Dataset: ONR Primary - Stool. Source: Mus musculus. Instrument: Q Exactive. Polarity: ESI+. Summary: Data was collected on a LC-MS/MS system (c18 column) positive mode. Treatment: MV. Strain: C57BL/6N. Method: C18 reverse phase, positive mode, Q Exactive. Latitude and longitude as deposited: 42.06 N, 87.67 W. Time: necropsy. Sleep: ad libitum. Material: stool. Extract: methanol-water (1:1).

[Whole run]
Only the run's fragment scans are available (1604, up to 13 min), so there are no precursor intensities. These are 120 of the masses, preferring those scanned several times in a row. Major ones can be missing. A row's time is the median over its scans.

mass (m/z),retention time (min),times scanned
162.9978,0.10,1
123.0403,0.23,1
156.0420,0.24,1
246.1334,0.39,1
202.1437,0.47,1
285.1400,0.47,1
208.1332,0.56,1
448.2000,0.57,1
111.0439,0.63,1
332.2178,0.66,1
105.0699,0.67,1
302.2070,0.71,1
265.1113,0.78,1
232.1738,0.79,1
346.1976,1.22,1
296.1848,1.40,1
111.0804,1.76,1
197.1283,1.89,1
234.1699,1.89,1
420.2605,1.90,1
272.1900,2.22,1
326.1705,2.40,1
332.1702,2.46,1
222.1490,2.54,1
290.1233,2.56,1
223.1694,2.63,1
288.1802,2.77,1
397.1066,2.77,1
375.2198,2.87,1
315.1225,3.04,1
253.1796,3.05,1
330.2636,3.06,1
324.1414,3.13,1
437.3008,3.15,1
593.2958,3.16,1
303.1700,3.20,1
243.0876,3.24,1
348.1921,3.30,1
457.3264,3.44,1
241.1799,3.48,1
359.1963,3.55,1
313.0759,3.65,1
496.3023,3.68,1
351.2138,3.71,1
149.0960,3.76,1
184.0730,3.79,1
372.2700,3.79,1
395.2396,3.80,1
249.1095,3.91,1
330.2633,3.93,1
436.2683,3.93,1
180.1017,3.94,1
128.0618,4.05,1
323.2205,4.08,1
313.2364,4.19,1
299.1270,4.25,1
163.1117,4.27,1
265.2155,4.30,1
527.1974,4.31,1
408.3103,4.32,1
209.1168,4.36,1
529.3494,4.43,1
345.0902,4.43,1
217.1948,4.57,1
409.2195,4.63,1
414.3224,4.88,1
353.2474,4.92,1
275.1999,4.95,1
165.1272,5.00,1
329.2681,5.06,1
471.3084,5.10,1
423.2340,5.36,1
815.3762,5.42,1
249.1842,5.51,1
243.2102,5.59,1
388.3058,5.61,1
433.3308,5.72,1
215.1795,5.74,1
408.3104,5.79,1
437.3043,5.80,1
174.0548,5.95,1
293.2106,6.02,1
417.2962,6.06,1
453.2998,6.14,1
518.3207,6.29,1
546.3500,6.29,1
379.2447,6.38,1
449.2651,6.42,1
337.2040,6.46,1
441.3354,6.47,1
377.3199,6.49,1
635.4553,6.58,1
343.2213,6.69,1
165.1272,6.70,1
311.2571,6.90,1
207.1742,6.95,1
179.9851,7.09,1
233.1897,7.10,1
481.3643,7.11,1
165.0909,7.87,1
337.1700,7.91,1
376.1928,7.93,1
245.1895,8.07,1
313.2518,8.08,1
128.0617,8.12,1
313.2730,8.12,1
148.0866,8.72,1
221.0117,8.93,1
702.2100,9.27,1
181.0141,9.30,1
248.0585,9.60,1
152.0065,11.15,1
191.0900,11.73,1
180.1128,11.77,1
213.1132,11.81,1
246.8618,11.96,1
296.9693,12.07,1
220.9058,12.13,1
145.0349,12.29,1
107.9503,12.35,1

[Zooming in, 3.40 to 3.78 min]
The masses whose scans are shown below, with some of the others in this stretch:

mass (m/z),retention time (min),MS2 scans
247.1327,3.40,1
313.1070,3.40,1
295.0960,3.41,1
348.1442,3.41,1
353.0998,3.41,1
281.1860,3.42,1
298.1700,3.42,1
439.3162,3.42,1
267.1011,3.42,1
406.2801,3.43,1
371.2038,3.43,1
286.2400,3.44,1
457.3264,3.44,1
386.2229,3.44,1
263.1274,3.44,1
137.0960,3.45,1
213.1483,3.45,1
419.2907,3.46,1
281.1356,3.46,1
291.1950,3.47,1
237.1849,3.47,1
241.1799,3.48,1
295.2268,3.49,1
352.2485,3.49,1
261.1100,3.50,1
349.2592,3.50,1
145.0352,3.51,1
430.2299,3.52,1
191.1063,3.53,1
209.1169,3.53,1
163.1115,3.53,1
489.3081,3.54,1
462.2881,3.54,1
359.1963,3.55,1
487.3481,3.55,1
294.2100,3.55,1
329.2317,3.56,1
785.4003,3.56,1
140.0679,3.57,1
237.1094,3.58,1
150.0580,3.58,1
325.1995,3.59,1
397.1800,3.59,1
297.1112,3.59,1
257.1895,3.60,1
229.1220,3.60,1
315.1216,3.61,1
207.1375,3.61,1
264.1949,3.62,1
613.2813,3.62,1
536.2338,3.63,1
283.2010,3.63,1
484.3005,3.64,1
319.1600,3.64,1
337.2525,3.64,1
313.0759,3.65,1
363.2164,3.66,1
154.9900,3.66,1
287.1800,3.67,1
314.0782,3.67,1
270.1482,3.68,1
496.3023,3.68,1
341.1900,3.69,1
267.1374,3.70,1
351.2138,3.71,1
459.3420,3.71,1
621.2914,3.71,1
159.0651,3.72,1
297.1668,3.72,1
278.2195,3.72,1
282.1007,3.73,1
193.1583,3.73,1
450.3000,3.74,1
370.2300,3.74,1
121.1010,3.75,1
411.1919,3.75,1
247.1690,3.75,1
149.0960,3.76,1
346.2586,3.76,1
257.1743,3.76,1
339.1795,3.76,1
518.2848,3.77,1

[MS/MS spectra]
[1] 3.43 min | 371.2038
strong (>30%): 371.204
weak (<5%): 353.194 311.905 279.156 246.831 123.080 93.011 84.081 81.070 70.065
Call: Losses from the precursor: H2O to 353.194. Small ions: 123.080 C8H11O+, 84.081 C5H10N+, 81.070 C6H9+, 70.065 C4H8N+. Possible markers: 84.081 (lysine or pipecolate immonium), 70.065 (proline immonium). Formula: undetermined. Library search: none.

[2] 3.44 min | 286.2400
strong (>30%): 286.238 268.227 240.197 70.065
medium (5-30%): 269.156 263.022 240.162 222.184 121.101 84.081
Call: Small ions: 84.081 C5H10N+, 70.065 C4H8N+. Possible markers: 84.081 (lysine or pipecolate immonium), 70.065 (proline immonium). Formula: undetermined. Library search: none.

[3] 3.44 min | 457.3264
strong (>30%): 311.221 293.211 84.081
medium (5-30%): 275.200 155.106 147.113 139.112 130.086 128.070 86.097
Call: Best ion formula, uncertain: C24H45N2O6+. This scan alone may not settle the call.
Peak formulas, by exact mass: 84.081 C5H10N+; 86.097 C5H12N+; 128.070 C6H10NO2+; 130.086 C6H12NO2+; 139.112 C9H15O+; 147.113 C6H15N2O2+; 155.106 C9H15O2+; 293.211 C18H29O3+; 311.221 C18H31O4+

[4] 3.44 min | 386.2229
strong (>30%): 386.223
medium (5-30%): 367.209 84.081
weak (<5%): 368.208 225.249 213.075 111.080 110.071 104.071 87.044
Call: Small ions: 111.080 C7H11O+, 110.071 C5H8N3+, 104.071 C4H10NO2+, 87.044 C4H7O2+, 84.081 C5H10N+. Possible markers: 110.071 (histidine immonium), 84.081 (lysine or pipecolate immonium). Formula: undetermined. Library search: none.

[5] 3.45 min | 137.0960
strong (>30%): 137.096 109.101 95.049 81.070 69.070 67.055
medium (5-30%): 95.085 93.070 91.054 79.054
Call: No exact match. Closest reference: Myrtenal, CC1(C)C2CC=C(C=O)C1C2 ([M+H]+ 151.1117), shifted by -14.0157 (-CH2). Ion C9H13O+, neutral C9H12O. Suggests one CH2 fewer (demethylated form or lower homolog). The link is tentative.
Peak formulas, by exact mass: 67.055 C5H7+; 69.070 C5H9+; 79.054 C6H7+; 81.070 C6H9+; 91.054 C7H7+; 93.070 C7H9+; 95.049 C6H7O+; 95.085 C7H11+; 109.101 C8H13+; 137.096 C9H13O+ (precursor)

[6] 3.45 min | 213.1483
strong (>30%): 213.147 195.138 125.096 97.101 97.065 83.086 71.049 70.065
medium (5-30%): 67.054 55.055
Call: Losses from the precursor: H2O to 195.138. Small ions: 125.096 C8H13O+, 97.101 C7H13+, 97.065 C6H9O+, 83.086 C6H11+, 71.049 C4H7O+, 67.054 C5H7+, 55.055 C4H7+. Formula: undetermined. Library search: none.

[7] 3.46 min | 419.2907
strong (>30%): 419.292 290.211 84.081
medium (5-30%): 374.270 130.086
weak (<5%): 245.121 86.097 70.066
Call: Losses from the precursor: CH3NO to 374.270. Small ions: 130.086 C6H12NO2+, 84.081 C5H10N+. Possible markers: 84.081 (lysine or pipecolate immonium). Ranked ion formulas (unconfirmed): C24H39N2O4+, score 0.37. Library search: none.

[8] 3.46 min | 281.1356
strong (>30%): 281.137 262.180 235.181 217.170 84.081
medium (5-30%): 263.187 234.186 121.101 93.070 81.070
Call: Small ions: 121.101 C9H13+, 93.070 C7H9+, 84.081 C5H10N+, 81.070 C6H9+. Possible markers: 84.081 (lysine or pipecolate immonium). Formula: undetermined. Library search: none.

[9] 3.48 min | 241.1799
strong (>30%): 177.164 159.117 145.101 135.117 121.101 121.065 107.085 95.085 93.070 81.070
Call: The ion is C14H25O3+.
Peak formulas, by exact mass: 81.070 C6H9+; 93.070 C7H9+; 95.085 C7H11+; 107.085 C8H11+; 121.065 C8H9O+; 121.101 C9H13+; 135.117 C10H15+; 145.101 C11H13+; 159.117 C12H15+; 177.164 C13H21+

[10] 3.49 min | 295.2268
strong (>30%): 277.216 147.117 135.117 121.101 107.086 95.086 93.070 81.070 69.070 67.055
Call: Losses from the precursor: H2O to 277.216. Small ions: 147.117 C11H15+, 135.117 C10H15+, 121.101 C9H13+, 107.086 C8H11+, 95.086 C7H11+, 93.070 C7H9+, 81.070 C6H9+, 69.070 C5H9+, 67.055 C5H7+. Formula: undetermined. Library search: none.

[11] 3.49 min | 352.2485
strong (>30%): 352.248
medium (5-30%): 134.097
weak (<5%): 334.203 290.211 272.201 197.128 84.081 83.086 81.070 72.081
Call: Best ion formula, uncertain: C20H34NO4+. This scan alone may not settle the call.
Peak formulas, by exact mass: 72.081 C4H10N+; 81.070 C6H9+; 83.086 C6H11+; 84.081 C5H10N+; 134.097 C9H12N+; 272.201 C18H26NO+; 290.211 C18H28NO2+; 352.248 C20H34NO4+ (precursor)

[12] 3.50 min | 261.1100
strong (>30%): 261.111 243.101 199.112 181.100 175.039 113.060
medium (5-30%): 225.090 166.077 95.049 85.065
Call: Losses from the precursor: 2 H2O to 225.090. Small ions: 113.060 C6H9O2+, 95.049 C6H7O+, 85.065 C5H9O+. Formula: undetermined. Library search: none.

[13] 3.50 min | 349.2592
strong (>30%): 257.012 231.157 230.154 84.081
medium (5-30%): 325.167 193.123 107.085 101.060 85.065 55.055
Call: Small ions: 107.085 C8H11+, 101.060 C5H9O2+, 85.065 C5H9O+, 84.081 C5H10N+. Possible markers: 84.081 (lysine or pipecolate immonium). Formula: undetermined. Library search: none.

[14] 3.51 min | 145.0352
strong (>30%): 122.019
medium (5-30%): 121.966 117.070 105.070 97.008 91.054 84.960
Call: Formula: undetermined. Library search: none.

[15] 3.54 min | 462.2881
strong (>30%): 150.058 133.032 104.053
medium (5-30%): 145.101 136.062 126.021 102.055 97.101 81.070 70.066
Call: Best ion formula, uncertain: C23H44NO6S+.
Peak formulas, by exact mass: 70.066 C4H8N+; 81.070 C6H9+; 97.101 C7H13+; 102.055 C4H8NO2+; 104.053 C4H10NS+; 126.021 C2H8NO3S+; 133.032 C5H9O2S+; 145.101 C11H13+; 150.058 C5H12NO2S+

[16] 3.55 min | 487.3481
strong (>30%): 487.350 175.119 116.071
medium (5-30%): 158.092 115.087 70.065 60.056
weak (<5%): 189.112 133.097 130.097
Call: Small ions: 158.092 C6H12N3O2+, 133.097 C5H13N2O2+, 130.097 C5H12N3O+, 116.071 C5H10NO2+, 115.087 C5H11N2O+, 70.065 C4H8N+. Possible markers: 70.065 (proline immonium). Ranked ion formulas (unconfirmed): C24H47N4O6+, score 0.26. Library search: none.

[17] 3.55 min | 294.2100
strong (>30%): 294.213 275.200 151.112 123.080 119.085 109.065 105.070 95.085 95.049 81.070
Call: Small ions: 81.070 C6H9+. Formula: undetermined. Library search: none.

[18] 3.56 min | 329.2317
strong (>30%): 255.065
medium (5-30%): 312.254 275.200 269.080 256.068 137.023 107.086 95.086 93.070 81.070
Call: Best ion formula, uncertain: C18H33O5+. Much of the strong signal is not assigned to this ion.

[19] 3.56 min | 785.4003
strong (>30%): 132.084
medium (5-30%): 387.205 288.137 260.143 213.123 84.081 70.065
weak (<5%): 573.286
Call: Likely formula C38H56N8O8S ([M+H]+, ion C38H57N8O8S+).
Peak formulas, by exact mass: 70.065 C4H8N+; 84.081 C5H10N+; 132.084 C6H14NS+
Candidates for C38H56N8O8S [M+H]+, with the chance of each: CSCCC(C(=O)NC(CCC(N)=O)C(=O)NC(C(=O)NC(Cc1c[nH]c2ccccc12)C(=O)N1CCCC1C(=O)N1CCCC1C(=O)O)C(C)C)N(C)C (in silico): 10%; not listed: 90%

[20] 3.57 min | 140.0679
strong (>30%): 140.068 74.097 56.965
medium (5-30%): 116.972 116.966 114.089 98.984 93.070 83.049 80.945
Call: Best ion formula, uncertain: C5H11NNaO2+. This spectrum alone may not be enough to confirm it. Much of the strong signal is not assigned to this ion.

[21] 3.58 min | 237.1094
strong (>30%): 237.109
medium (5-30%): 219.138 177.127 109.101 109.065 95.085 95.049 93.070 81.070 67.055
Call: Small ions: 109.101 C8H13+, 109.065 C7H9O+, 95.085 C7H11+, 95.049 C6H7O+, 93.070 C7H9+, 81.070 C6H9+, 67.055 C5H7+. Formula: undetermined. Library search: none.

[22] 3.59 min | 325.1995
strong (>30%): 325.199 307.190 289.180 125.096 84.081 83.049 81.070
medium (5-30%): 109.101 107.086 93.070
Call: Losses from the precursor: H2O to 307.190. Small ions: 125.096 C8H13O+, 109.101 C8H13+, 107.086 C8H11+, 93.070 C7H9+, 84.081 C5H10N+, 83.049 C5H7O+, 81.070 C6H9+. Possible markers: 84.081 (lysine or pipecolate immonium). Formula: undetermined. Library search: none.

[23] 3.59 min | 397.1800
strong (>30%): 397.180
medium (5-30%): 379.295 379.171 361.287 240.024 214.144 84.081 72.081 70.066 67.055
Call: Small ions: 84.081 C5H10N+, 72.081 C4H10N+, 70.066 C4H8N+, 67.055 C5H7+. Possible markers: 84.081 (lysine or pipecolate immonium), 70.066 (proline immonium). Formula: undetermined. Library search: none.

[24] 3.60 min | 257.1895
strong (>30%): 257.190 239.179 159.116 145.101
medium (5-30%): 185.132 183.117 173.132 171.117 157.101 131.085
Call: Losses from the precursor: H2O to 239.179. Small ions: 173.132 C13H17+, 171.117 C13H15+, 159.116 C12H15+, 157.101 C12H13+, 145.101 C11H13+, 131.085 C10H11+. Formula: undetermined. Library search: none.

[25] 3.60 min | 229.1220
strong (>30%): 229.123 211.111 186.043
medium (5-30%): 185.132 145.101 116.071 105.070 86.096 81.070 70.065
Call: Losses from the precursor: H2O to 211.111, CO2 to 185.132. Small ions: 145.101 C11H13+, 105.070 C8H9+, 86.096 C5H12N+, 81.070 C6H9+, 70.065 C4H8N+. Possible markers: 86.096 (leucine or isoleucine immonium), 70.065 (proline immonium). Formula: undetermined. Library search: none.

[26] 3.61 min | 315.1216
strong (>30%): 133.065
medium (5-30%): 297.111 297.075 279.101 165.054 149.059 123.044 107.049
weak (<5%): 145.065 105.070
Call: Likely formula C18H18O5 ([M+H]+, ion C18H19O5+).
Peak formulas, by exact mass: 105.070 C8H9+; 107.049 C7H7O+; 123.044 C7H7O2+; 133.065 C9H9O+; 145.065 C10H9O+; 149.059 C9H9O2+; 165.054 C9H9O3+; 279.101 C18H15O3+; 297.111 C18H17O4+
Candidates for C18H18O5 [M+H]+, with the chance of each: 5-Hydroxyenterolactone, O=C1OCC(Cc2cccc(O)c2)C1Cc1cc(O)cc(O)c1: 26%; 4'-Hydroxyenterolactone, O=C1OCC(Cc2ccc(O)c(O)c2)C1Cc1cccc(O)c1: 10%; 4-Hydroxyenterolactone, O=C1OCC(Cc2cccc(O)c2)C1Cc1ccc(O)c(O)c1: 8%; 6'-Hydroxyenterolactone, O=C1OCC(Cc2cc(O)ccc2O)C1Cc1cccc(O)c1: 4%; 6-Hydroxyenterolactone, O=C1OCC(Cc2cccc(O)c2)C1Cc1cc(O)ccc1O: 4%; not listed: 48%

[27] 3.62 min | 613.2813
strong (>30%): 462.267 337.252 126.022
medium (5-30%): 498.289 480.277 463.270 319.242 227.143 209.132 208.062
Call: The ion is C26H49N2O10S2+. Class: Steroids and steroid derivatives.
Peak formulas, by exact mass: 126.022 C2H8NO3S+; 208.062 C13H8N2O+•; 227.143 C16H19O+; 498.289 C23H48NO6S2+

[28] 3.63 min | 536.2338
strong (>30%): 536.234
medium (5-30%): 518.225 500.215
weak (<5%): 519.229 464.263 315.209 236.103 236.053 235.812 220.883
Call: Best ion formula, uncertain: C24H34N5O9+.
Peak formulas, by exact mass: 236.103 C11H14N3O3+; 500.215 C24H30N5O7+; 518.225 C24H32N5O8+; 536.234 C24H34N5O9+ (precursor)
Candidates for C24H33N5O9 [M+H]+, with the chance of each: Cc1cc2nc3c(=O)n(CCCCCCC(=O)O)c(=O)[nH]c3nc2cc1NCC(O)C(O)C(O)C(O)CO: 6%; Cc1cc2nc3c(=O)[nH]c(=O)nc-3n(CCCCCCC(=O)O)c2cc1NCC(O)C(O)C(O)C(O)CO: 5%; not listed: 89%

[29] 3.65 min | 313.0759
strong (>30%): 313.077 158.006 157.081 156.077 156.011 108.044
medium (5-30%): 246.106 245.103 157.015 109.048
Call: Small ions: 156.077 C6H10N3O2+, 108.044 C6H6NO+. Formula: undetermined. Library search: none.

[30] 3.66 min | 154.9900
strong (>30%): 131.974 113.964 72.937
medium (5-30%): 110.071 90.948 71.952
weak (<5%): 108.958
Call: Likely inorganic or metal-containing ion.

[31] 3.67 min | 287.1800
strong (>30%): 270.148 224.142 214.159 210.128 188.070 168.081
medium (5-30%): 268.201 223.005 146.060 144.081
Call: Formula: undetermined. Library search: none.

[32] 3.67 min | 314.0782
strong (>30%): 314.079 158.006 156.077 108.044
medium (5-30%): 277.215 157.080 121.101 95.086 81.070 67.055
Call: Small ions: 156.077 C6H10N3O2+, 121.101 C9H13+, 108.044 C6H6NO+, 95.086 C7H11+, 81.070 C6H9+, 67.055 C5H7+. Formula: undetermined. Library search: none.

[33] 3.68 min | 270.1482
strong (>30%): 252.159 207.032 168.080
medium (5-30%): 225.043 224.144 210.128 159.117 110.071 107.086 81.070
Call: Best ion formula, uncertain: C17H20NO2+. This scan alone may not settle the call.

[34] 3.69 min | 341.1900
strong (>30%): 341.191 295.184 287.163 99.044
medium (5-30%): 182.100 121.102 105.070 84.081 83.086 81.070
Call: Losses from the precursor: CH2O2 to 295.184. Small ions: 121.102 C9H13+, 105.070 C8H9+, 99.044 C5H7O2+, 84.081 C5H10N+, 83.086 C6H11+, 81.070 C6H9+. Possible markers: 84.081 (lysine or pipecolate immonium). Formula: undetermined. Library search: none.

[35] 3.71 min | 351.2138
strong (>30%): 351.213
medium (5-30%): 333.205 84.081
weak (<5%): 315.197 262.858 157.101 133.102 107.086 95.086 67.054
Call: Small ions: 157.101 C12H13+, 133.102 C10H13+, 107.086 C8H11+, 95.086 C7H11+, 84.081 C5H10N+, 67.054 C5H7+. Possible markers: 84.081 (lysine or pipecolate immonium). Formula: undetermined. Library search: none.

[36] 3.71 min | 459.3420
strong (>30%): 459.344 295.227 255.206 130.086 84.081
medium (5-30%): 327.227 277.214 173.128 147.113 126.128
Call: Likely formula C24H46N2O6 ([M+H]+, ion C24H47N2O6+).
Peak formulas, by exact mass: 84.081 C5H10N+; 126.128 C8H16N+; 130.086 C6H12NO2+; 147.113 C6H15N2O2+; 173.128 C8H17N2O2+; 255.206 C14H27N2O2+; 295.227 C18H31O3+; 327.227 C17H31N2O4+; 459.344 C24H47N2O6+ (precursor)

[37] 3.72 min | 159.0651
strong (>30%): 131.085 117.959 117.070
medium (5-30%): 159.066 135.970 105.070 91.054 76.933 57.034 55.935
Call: Best ion formula, uncertain: C7H11O4+. This scan alone may not settle the call.

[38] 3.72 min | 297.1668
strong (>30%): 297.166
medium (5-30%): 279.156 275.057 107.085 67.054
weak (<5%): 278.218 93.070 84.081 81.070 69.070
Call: Losses from the precursor: H2O to 279.156. Small ions: 107.085 C8H11+, 93.070 C7H9+, 84.081 C5H10N+, 81.070 C6H9+, 69.070 C5H9+, 67.054 C5H7+. Possible markers: 84.081 (lysine or pipecolate immonium). Formula: undetermined. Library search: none.

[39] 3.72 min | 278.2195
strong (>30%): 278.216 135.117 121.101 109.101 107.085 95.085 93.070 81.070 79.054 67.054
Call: Small ions: 109.101 C8H13+, 95.085 C7H11+, 81.070 C6H9+, 67.054 C5H7+. Formula: undetermined. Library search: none.

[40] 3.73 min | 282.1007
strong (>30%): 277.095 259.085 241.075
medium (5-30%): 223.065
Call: Likely metal adduct ion.

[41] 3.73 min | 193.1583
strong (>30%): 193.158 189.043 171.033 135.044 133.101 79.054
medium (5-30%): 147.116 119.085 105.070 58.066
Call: The ion is C13H21O+.
Peak formulas, by exact mass: 79.054 C6H7+; 105.070 C8H9+; 119.085 C9H11+; 133.101 C10H13+; 147.116 C11H15+; 193.158 C13H21O+ (precursor)

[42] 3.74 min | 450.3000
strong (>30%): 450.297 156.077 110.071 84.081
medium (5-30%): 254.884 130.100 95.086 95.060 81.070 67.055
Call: Small ions: 156.077 C6H10N3O2+, 110.071 C5H8N3+, 95.086 C7H11+, 95.060 C5H7N2+, 84.081 C5H10N+, 81.070 C6H9+, 67.055 C5H7+. Possible markers: 110.071 (histidine immonium), 84.081 (lysine or pipecolate immonium). Formula: undetermined. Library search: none.

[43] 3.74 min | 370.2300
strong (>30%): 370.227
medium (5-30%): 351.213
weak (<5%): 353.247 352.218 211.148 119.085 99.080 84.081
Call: Small ions: 119.085 C9H11+, 84.081 C5H10N+. Possible markers: 84.081 (lysine or pipecolate immonium). Formula: undetermined. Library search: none.

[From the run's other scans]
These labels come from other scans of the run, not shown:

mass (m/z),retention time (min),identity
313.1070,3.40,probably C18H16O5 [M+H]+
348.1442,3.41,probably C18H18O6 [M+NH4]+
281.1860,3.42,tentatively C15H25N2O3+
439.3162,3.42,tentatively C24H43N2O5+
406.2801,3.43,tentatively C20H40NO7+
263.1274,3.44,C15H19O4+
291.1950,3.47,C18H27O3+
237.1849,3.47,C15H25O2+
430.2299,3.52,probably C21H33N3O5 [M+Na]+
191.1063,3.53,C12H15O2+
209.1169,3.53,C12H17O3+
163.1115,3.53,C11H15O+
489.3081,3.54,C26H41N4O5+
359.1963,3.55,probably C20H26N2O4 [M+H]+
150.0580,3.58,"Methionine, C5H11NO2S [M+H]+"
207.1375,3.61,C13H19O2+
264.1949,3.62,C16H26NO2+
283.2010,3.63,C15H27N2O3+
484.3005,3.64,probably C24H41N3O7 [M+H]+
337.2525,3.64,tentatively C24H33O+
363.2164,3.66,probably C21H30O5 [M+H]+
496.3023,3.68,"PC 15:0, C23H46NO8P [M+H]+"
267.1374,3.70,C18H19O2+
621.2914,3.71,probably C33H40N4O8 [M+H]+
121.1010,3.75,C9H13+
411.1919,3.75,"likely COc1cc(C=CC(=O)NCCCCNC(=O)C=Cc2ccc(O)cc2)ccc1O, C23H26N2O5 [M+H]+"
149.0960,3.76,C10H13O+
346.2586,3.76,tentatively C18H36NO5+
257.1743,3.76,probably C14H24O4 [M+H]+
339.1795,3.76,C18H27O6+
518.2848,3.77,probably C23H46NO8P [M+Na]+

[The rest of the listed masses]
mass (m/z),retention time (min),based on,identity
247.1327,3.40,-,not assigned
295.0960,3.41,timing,probably [M+H-H2O]+ of the molecule that gives 313.1070 (C18H16O5)
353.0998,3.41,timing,probably [M+Na]+ of the molecule that gives 348.1442 (C18H18O6)
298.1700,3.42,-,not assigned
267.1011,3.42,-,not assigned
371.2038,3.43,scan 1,not assigned
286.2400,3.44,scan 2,not assigned
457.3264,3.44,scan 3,tentatively C24H45N2O6+
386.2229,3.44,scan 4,not assigned
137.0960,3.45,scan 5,probably C9H12O [M+H]+
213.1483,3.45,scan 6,not assigned
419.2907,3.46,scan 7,not assigned
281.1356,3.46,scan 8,not assigned
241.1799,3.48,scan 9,C14H25O3+
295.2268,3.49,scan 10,not assigned
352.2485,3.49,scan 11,tentatively C20H34NO4+
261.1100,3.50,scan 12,not assigned
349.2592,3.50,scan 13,not assigned
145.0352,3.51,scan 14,not assigned
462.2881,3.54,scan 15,tentatively C23H44NO6S+
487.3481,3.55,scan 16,not assigned
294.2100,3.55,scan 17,not assigned
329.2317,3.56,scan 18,tentatively C18H33O5+ (the spectrum may be mixed)
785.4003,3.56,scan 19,probably C38H56N8O8S [M+H]+
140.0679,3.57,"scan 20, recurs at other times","tentatively C5H11NNaO2+ (the spectrum may be mixed) (perhaps background, or a peak's tail)"
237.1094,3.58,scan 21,not assigned
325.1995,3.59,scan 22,not assigned
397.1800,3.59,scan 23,not assigned
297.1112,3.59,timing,probably [M+H-H2O]+ of the molecule that gives 315.1216 (C18H18O5)
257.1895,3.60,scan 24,not assigned
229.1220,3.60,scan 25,not assigned
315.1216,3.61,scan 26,probably C18H18O5 [M+H]+
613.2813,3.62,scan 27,C26H49N2O10S2+
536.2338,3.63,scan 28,tentatively C24H34N5O9+
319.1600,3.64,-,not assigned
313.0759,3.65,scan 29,not assigned
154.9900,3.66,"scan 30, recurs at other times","probably an inorganic or metal-containing ion (perhaps background, or a peak's tail)"
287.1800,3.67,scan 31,not assigned
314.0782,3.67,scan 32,not assigned
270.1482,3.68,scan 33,tentatively C17H20NO2+
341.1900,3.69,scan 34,not assigned
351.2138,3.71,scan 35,not assigned
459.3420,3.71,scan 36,probably C24H46N2O6 [M+H]+
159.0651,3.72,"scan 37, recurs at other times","tentatively C7H11O4+ (perhaps background, or a peak's tail)"
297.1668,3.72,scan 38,not assigned
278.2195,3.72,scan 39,not assigned
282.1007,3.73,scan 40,probably a metal adduct ion
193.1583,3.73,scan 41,C13H21O+
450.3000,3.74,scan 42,not assigned
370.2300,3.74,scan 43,not assigned
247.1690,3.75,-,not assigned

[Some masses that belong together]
- At 3.40 min, 2 masses probably come from one molecule, C18H16O5: 313.1070 [M+H]+ and 295.0960 [M+H-H2O]+.
- At 3.41 min, 2 masses probably come from one molecule, C18H18O6: 348.1442 [M+NH4]+ and 353.0998 [M+Na]+.
- At 3.61 min, 2 masses probably come from one molecule, C18H18O5: 315.1216 [M+H]+ and 297.1112 [M+H-H2O]+.